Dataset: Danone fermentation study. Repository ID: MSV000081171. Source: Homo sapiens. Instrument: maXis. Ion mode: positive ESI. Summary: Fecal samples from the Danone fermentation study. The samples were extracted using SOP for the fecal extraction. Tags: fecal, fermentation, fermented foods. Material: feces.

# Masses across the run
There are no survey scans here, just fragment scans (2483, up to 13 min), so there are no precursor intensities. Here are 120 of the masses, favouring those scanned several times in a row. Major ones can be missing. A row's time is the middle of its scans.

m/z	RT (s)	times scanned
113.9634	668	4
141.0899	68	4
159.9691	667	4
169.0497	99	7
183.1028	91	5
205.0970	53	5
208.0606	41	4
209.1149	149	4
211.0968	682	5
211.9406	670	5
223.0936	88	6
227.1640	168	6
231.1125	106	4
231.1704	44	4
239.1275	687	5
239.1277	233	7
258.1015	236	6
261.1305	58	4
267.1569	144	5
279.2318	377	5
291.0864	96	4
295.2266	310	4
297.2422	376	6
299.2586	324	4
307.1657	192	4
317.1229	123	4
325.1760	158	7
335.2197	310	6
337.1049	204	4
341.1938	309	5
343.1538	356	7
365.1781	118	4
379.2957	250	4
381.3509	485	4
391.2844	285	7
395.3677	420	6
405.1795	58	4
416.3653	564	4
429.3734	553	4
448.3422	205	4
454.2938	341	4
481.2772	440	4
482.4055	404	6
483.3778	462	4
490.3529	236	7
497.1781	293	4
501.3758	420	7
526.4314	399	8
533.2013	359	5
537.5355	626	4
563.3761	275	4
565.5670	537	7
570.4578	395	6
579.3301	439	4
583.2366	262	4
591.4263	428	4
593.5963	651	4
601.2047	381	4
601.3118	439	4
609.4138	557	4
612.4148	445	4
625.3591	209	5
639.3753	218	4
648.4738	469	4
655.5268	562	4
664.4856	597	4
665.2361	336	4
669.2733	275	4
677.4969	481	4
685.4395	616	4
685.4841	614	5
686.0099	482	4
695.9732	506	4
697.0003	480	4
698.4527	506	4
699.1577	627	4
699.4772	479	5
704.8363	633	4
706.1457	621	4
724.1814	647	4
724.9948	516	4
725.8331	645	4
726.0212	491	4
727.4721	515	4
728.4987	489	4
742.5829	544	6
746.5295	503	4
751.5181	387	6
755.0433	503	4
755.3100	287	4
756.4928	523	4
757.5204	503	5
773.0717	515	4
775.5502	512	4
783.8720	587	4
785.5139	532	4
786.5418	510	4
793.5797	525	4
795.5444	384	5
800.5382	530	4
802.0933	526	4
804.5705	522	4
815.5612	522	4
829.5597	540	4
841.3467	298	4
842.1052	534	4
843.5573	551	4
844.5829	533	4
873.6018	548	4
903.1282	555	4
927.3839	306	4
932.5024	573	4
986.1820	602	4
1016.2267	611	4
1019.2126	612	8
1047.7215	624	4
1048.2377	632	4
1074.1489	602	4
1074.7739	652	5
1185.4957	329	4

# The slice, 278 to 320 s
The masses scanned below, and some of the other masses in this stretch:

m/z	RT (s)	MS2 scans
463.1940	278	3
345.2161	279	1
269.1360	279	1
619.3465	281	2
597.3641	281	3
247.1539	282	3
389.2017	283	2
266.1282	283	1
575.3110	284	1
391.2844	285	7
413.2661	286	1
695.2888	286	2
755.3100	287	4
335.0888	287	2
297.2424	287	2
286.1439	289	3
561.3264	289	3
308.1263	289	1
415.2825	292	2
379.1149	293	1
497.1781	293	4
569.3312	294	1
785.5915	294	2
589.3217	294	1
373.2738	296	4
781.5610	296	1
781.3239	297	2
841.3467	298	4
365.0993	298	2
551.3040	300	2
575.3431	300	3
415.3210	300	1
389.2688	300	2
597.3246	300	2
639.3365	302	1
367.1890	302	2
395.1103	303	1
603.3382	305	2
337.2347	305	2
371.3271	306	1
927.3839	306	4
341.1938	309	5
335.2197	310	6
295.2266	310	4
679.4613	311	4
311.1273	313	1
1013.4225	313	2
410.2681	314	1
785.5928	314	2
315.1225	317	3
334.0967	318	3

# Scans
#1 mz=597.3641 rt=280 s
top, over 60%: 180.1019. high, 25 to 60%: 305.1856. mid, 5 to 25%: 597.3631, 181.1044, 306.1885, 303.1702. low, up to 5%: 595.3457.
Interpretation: [M+H]+ of C33H48N4O6, probably Stercobilinogen, CCC1C(=O)NC(Cc2[nH]c(Cc3[nH]c(CC4NC(=O)C(C)C4CC)c(C)c3CCC(=O)O)c(CCC(=O)O)c2C)C1C. Class: Tetrapyrroles and derivatives.
Possible structures for C33H48N4O6 [M+H]+ (probability):
- Stercobilinogen, CCC1C(=O)NC(Cc2[nH]c(Cc3[nH]c(CC4NC(=O)C(C)C4CC)c(C)c3CCC(=O)O)c(CCC(=O)O)c2C)C1C: 0.72
- something else: 0.28

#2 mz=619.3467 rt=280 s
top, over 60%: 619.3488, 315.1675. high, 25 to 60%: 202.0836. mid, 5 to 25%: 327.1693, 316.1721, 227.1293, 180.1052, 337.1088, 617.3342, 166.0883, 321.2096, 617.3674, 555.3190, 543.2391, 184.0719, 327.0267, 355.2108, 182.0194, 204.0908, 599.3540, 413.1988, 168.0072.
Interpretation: Appears at about the same time as scan 1, and together they fit one molecule, C33H48N4O6, as [M+H]+ there and [M+Na]+ here. [M+Na]+ of C33H48N4O6, probably Stercobilinogen, CCC1C(=O)NC(Cc2[nH]c(Cc3[nH]c(CC4NC(=O)C(C)C4CC)c(C)c3CCC(=O)O)c(CCC(=O)O)c2C)C1C. A better scan would help confirm this.
Possible structures for C33H48N4O6 [M+Na]+ (probability):
- Stercobilinogen, CCC1C(=O)NC(Cc2[nH]c(Cc3[nH]c(CC4NC(=O)C(C)C4CC)c(C)c3CCC(=O)O)c(CCC(=O)O)c2C)C1C: 0.72
- something else: 0.28

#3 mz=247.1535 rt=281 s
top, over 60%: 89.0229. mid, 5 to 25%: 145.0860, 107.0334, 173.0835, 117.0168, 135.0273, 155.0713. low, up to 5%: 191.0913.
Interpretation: Likely formula C12H22O5 ([M+H]+, ion C12H23O5+). A better scan would help confirm this.
Possible structures for C12H22O5 [M+H]+ (probability):
- dibutyl (s)-malate, CCCCOC(=O)CC(O)C(=O)OCCCC: 0.17
- butyl 2-(2-butoxy-2-oxoethoxy)acetate, CCCCOC(=O)COCC(=O)OCCCC: 0.05
- something else: 0.78

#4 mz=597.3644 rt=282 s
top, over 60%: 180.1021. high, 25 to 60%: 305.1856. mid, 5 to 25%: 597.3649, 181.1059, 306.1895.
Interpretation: Fragment formulas: 305.1856 C17H25N2O3+, 180.1021 C10H14NO2+. [M+H]+ of C33H48N4O6, probably Stercobilinogen, CCC1C(=O)NC(Cc2[nH]c(Cc3[nH]c(CC4NC(=O)C(C)C4CC)c(C)c3CCC(=O)O)c(CCC(=O)O)c2C)C1C. Class: Tetrapyrroles and derivatives.
Possible structures for C33H48N4O6 [M+H]+ (probability):
- Stercobilinogen, CCC1C(=O)NC(Cc2[nH]c(Cc3[nH]c(CC4NC(=O)C(C)C4CC)c(C)c3CCC(=O)O)c(CCC(=O)O)c2C)C1C: 0.72
- something else: 0.28

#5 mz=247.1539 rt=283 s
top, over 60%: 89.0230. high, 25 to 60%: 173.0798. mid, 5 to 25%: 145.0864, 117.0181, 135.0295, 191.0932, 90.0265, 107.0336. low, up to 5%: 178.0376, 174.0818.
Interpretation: [M+H]+ of C12H22O5, probably dibutyl (s)-malate, CCCCOC(=O)CC(O)C(=O)OCCCC.
Possible structures for C12H22O5 [M+H]+ (probability):
- dibutyl (s)-malate, CCCCOC(=O)CC(O)C(=O)OCCCC: 0.74
- something else: 0.26

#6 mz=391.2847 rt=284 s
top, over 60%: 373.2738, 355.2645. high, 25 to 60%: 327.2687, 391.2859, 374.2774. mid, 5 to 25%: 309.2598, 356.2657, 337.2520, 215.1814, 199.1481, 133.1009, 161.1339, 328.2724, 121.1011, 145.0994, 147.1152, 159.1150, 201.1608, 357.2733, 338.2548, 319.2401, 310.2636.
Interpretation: The ion is C24H39O4+. Class: Steroids and steroid derivatives. A better scan would help confirm this.
Possible structures for C24H38O4 [M+H]+ (probability):
- 12-Ketolithocholic acid, CC(CCC(=O)O)C1CCC2C3CCC4CC(O)CCC4(C)C3CC(=O)C12C: 0.09
- 3beta-Hydroxy-11-oxo-5beta-cholan-24-oic Acid, CC(CCC(=O)O)C1CCC2C3CCC4CC(O)CCC4(C)C3C(=O)CC12C: 0.05
- 7alpha-hydroxy-3-oxo-5beta-cholan-24-oate, CC(CCC(=O)O)C1CCC2C3C(O)CC4CC(=O)CCC4(C)C3CCC12C: 0.03
- something else: 0.83

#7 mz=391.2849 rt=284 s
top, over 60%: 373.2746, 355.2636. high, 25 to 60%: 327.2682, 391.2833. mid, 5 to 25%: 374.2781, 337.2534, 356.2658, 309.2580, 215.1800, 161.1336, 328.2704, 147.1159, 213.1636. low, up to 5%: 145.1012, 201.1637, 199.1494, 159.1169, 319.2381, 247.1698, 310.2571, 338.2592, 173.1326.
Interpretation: [M+H]+ of C24H38O4; best candidate, uncertain: 12-Ketolithocholic acid, CC(CCC(=O)O)C1CCC2C3CCC4CC(O)CCC4(C)C3CC(=O)C12C. Class: Steroids and steroid derivatives.
Possible structures for C24H38O4 [M+H]+ (probability):
- 12-Ketolithocholic acid, CC(CCC(=O)O)C1CCC2C3CCC4CC(O)CCC4(C)C3CC(=O)C12C: 0.59
- CC(CCC(=O)O)C1CCC2C3CCC4CCCCC4(C)C3C(=O)C(O)C12C: 0.07
- 3beta-Hydroxy-11-oxo-5beta-cholan-24-oic Acid, CC(CCC(=O)O)C1CCC2C3CCC4CC(O)CCC4(C)C3C(=O)CC12C: 0.04
- 3a,7k-chenodeoxy-cholic-acid, CC(CCC(=O)O)C1CCC2C3C(=O)CC4CC(O)CCC4(C)C3CCC12C: 0.04
- 7beta-Hydroxy-12-oxo-5beta-cholan-24-oic Acid, CC(CCC(=O)O)C1CCC2C3C(O)CC4CCCCC4(C)C3CC(=O)C12C: 0.04
- something else: 0.22

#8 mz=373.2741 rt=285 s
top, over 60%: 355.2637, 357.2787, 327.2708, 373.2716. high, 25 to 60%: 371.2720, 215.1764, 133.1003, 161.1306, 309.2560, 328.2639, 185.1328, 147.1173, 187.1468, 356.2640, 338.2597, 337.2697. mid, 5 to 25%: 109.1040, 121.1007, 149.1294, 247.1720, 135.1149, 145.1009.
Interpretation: The ion is C24H37O3+.

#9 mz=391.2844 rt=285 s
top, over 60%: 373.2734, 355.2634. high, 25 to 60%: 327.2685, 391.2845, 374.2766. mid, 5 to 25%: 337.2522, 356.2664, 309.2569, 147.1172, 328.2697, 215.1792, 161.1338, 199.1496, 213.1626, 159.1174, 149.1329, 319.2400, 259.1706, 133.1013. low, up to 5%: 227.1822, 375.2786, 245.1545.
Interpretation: [M+H]+ of C24H38O4; best candidate, uncertain: 12-Ketolithocholic acid, CC(CCC(=O)O)C1CCC2C3CCC4CC(O)CCC4(C)C3CC(=O)C12C. Class: Steroids and steroid derivatives.
Possible structures for C24H38O4 [M+H]+ (probability):
- 12-Ketolithocholic acid, CC(CCC(=O)O)C1CCC2C3CCC4CC(O)CCC4(C)C3CC(=O)C12C: 0.59
- CC(CCC(=O)O)C1CCC2C3CCC4CCCCC4(C)C3C(=O)C(O)C12C: 0.07
- 3beta-Hydroxy-11-oxo-5beta-cholan-24-oic Acid, CC(CCC(=O)O)C1CCC2C3CCC4CC(O)CCC4(C)C3C(=O)CC12C: 0.04
- 3a,7k-chenodeoxy-cholic-acid, CC(CCC(=O)O)C1CCC2C3C(=O)CC4CC(O)CCC4(C)C3CCC12C: 0.04
- 7beta-Hydroxy-12-oxo-5beta-cholan-24-oic Acid, CC(CCC(=O)O)C1CCC2C3C(O)CC4CCCCC4(C)C3CC(=O)C12C: 0.04
- something else: 0.22

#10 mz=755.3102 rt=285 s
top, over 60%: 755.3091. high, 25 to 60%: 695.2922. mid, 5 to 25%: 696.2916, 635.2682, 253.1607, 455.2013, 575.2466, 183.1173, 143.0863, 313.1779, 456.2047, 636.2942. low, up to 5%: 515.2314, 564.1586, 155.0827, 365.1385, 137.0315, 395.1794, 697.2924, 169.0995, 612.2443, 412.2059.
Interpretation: The ion is C34H52NaO17+. A better scan would help confirm this.

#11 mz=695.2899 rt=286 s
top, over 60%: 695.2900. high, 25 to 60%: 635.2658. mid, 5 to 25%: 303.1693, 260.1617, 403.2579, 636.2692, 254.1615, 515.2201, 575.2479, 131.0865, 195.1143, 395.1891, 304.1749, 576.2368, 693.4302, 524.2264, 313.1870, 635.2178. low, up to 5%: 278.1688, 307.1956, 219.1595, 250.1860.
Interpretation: The ion is C32H48NaO15+. A better scan would help confirm this.

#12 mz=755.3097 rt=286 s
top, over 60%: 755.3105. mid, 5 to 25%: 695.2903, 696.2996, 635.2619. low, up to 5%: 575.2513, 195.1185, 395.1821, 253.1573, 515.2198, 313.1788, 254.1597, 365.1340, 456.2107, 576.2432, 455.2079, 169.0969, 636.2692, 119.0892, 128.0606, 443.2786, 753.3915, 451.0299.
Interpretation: Best ion formula, uncertain: C34H52NaO17+.

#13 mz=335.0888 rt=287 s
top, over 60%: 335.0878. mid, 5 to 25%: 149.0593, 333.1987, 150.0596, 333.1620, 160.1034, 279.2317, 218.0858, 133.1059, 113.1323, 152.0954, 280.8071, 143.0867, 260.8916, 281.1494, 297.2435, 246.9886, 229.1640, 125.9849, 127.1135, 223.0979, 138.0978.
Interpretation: The ion is C18H16NaO5+. Another ion of the same compound would help confirm this.

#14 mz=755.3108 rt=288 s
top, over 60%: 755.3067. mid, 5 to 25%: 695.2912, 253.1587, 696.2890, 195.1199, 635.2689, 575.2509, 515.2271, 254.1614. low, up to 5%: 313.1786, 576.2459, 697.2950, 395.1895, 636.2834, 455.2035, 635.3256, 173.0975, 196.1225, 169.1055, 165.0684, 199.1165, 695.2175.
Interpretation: The ion is C34H52NaO17+. A better scan would help confirm this.

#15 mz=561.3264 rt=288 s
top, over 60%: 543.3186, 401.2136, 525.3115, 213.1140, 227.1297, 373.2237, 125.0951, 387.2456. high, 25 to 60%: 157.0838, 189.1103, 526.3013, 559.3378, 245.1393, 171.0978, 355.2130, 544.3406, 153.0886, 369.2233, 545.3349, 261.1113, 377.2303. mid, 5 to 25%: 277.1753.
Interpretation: Best ion formula, uncertain: C28H49O11+. A better scan would help confirm this.

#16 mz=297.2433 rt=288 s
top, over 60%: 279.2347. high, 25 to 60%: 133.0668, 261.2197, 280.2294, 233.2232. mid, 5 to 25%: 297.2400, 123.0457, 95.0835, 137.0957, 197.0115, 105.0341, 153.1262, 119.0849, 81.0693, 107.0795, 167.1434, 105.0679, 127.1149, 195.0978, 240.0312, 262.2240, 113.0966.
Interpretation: Best ion formula, uncertain: C18H33O3+.

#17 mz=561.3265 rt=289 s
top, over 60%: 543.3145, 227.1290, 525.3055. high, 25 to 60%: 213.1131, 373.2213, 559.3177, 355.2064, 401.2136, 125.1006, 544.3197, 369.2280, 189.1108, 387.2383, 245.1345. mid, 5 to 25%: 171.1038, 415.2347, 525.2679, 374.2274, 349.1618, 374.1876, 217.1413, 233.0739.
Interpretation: Best ion formula, uncertain: C28H49O11+. A better scan would help confirm this.

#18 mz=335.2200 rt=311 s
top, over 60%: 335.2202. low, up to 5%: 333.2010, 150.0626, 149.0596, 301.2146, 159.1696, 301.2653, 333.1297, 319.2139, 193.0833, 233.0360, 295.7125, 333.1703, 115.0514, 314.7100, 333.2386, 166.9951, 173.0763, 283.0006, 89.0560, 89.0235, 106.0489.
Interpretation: The ion is C18H32NaO4+. A better scan would help confirm this.

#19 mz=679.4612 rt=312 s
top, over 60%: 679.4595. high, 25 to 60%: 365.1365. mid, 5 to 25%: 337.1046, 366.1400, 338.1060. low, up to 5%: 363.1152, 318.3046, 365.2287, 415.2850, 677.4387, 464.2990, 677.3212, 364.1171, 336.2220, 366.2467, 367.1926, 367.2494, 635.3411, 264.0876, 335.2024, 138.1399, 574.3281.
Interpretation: Best ion formula, uncertain: C33H68NaO12+. Another ion of the same compound would help confirm this.

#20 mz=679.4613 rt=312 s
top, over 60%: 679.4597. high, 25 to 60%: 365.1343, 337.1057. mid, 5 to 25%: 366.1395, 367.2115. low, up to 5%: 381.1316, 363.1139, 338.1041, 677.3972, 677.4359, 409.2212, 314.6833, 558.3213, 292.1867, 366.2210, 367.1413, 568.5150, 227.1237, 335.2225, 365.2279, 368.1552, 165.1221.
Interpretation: Best ion formula, uncertain: C33H68NaO12+. Another ion of the same compound would help confirm this.

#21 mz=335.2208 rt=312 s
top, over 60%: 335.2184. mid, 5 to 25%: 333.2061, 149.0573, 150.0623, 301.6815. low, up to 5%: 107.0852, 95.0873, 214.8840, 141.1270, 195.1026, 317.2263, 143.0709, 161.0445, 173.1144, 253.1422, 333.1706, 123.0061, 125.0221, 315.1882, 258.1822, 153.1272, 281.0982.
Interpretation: Small ions: 153.1272 C10H17O+, 141.1270 C9H17O+, 107.0852 C8H11+.

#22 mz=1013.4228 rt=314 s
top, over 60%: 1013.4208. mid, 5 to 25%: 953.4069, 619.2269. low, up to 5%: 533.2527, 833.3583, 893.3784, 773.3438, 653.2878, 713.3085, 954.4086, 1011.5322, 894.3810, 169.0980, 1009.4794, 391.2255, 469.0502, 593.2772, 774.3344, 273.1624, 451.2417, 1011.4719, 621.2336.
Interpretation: Best ion formula, uncertain: C46H70NaO23+. A better scan would help confirm this.

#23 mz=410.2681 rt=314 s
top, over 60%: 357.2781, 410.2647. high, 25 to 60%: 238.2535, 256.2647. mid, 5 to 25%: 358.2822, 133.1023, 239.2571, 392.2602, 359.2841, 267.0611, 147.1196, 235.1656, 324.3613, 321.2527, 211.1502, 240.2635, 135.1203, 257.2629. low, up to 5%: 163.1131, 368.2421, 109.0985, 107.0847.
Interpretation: Best ion formula, uncertain: C19H41NO6P+. A better scan would help confirm this.

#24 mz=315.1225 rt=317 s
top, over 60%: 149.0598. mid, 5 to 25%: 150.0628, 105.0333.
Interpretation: Assigned ions: 149.0598 C9H9O2+, 105.0333 C7H5O+. [M+H]+ of C18H18O5; best candidate, uncertain: Diethylene glycol dibenzoate, O=C(OCCOCCOC(=O)c1ccccc1)c1ccccc1.
Possible structures for C18H18O5 [M+H]+ (probability):
- Diethylene glycol dibenzoate, O=C(OCCOCCOC(=O)c1ccccc1)c1ccccc1: 0.62
- something else: 0.38

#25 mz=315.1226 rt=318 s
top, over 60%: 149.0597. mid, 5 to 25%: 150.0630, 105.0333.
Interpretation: [M+H]+ of C18H18O5; best candidate, uncertain: Diethylene glycol dibenzoate, O=C(OCCOCCOC(=O)c1ccccc1)c1ccccc1.
Possible structures for C18H18O5 [M+H]+ (probability):
- Diethylene glycol dibenzoate, O=C(OCCOCCOC(=O)c1ccccc1)c1ccccc1: 0.62
- something else: 0.38

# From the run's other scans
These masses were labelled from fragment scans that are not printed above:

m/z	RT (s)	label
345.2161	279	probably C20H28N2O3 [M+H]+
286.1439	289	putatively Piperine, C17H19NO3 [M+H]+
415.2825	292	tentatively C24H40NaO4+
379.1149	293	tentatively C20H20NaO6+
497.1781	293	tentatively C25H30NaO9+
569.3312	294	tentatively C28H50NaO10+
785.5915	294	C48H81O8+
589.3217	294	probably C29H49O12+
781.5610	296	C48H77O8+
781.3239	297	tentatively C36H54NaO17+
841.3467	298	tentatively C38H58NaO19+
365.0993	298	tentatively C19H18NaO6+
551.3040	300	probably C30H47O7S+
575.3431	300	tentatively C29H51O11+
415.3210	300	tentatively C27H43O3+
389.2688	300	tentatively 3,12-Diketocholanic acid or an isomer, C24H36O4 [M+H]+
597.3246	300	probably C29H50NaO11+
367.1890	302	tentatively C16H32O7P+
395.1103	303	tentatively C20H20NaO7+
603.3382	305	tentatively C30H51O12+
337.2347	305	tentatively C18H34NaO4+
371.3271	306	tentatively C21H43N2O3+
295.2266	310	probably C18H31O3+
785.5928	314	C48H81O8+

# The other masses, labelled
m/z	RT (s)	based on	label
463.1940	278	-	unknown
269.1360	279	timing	probably [M+Na]+ of the molecule that gives 247.1539 (likely dibutyl (s)-malate), usually a lab contaminant
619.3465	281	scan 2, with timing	probably [M+Na]+ of the molecule that gives 597.3641 (likely Stercobilinogen)
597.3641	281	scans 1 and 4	likely Stercobilinogen, C33H48N4O6 [M+H]+
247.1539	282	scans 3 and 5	likely dibutyl (s)-malate, C12H22O5 [M+H]+, usually a lab contaminant
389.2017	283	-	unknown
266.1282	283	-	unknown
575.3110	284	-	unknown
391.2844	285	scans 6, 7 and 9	tentatively 12-Ketolithocholic acid, C24H38O4 [M+H]+
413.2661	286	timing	probably [M+Na]+ of the molecule that gives 391.2844 (tentatively 12-Ketolithocholic acid)
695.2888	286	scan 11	probably C32H48NaO15+
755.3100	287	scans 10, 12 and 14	probably C34H52NaO17+
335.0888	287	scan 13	probably C18H16NaO5+
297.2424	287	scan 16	tentatively C18H33O3+
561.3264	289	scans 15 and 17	tentatively C28H49O11+
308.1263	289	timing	probably [M+Na]+ of the molecule that gives 286.1439 (putatively Piperine)
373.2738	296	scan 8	probably C24H37O3+
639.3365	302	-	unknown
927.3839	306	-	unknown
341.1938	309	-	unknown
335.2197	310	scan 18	probably C18H32NaO4+
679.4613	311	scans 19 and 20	tentatively C33H68NaO12+
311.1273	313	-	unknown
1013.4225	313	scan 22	tentatively C46H70NaO23+
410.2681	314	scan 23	tentatively C19H41NO6P+
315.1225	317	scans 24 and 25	tentatively Diethylene glycol dibenzoate, C18H18O5 [M+H]+, usually a lab contaminant
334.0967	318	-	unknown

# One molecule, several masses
- At 281 s, 2 masses probably come from one molecule, likely Stercobilinogen (C33H48N4O6): 597.3641 [M+H]+ and 619.3465 [M+Na]+.
- At 282 s, 2 masses probably come from one molecule, likely dibutyl (s)-malate (C12H22O5), usually a lab contaminant: 247.1539 [M+H]+ and 269.1360 [M+Na]+.
- At 285 s, 2 masses probably come from one molecule, tentatively 12-Ketolithocholic acid (C24H38O4): 391.2844 [M+H]+ and 413.2661 [M+Na]+.
- At 289 s, 2 masses probably come from one molecule, putatively Piperine (C17H19NO3): 286.1439 [M+H]+ and 308.1263 [M+Na]+.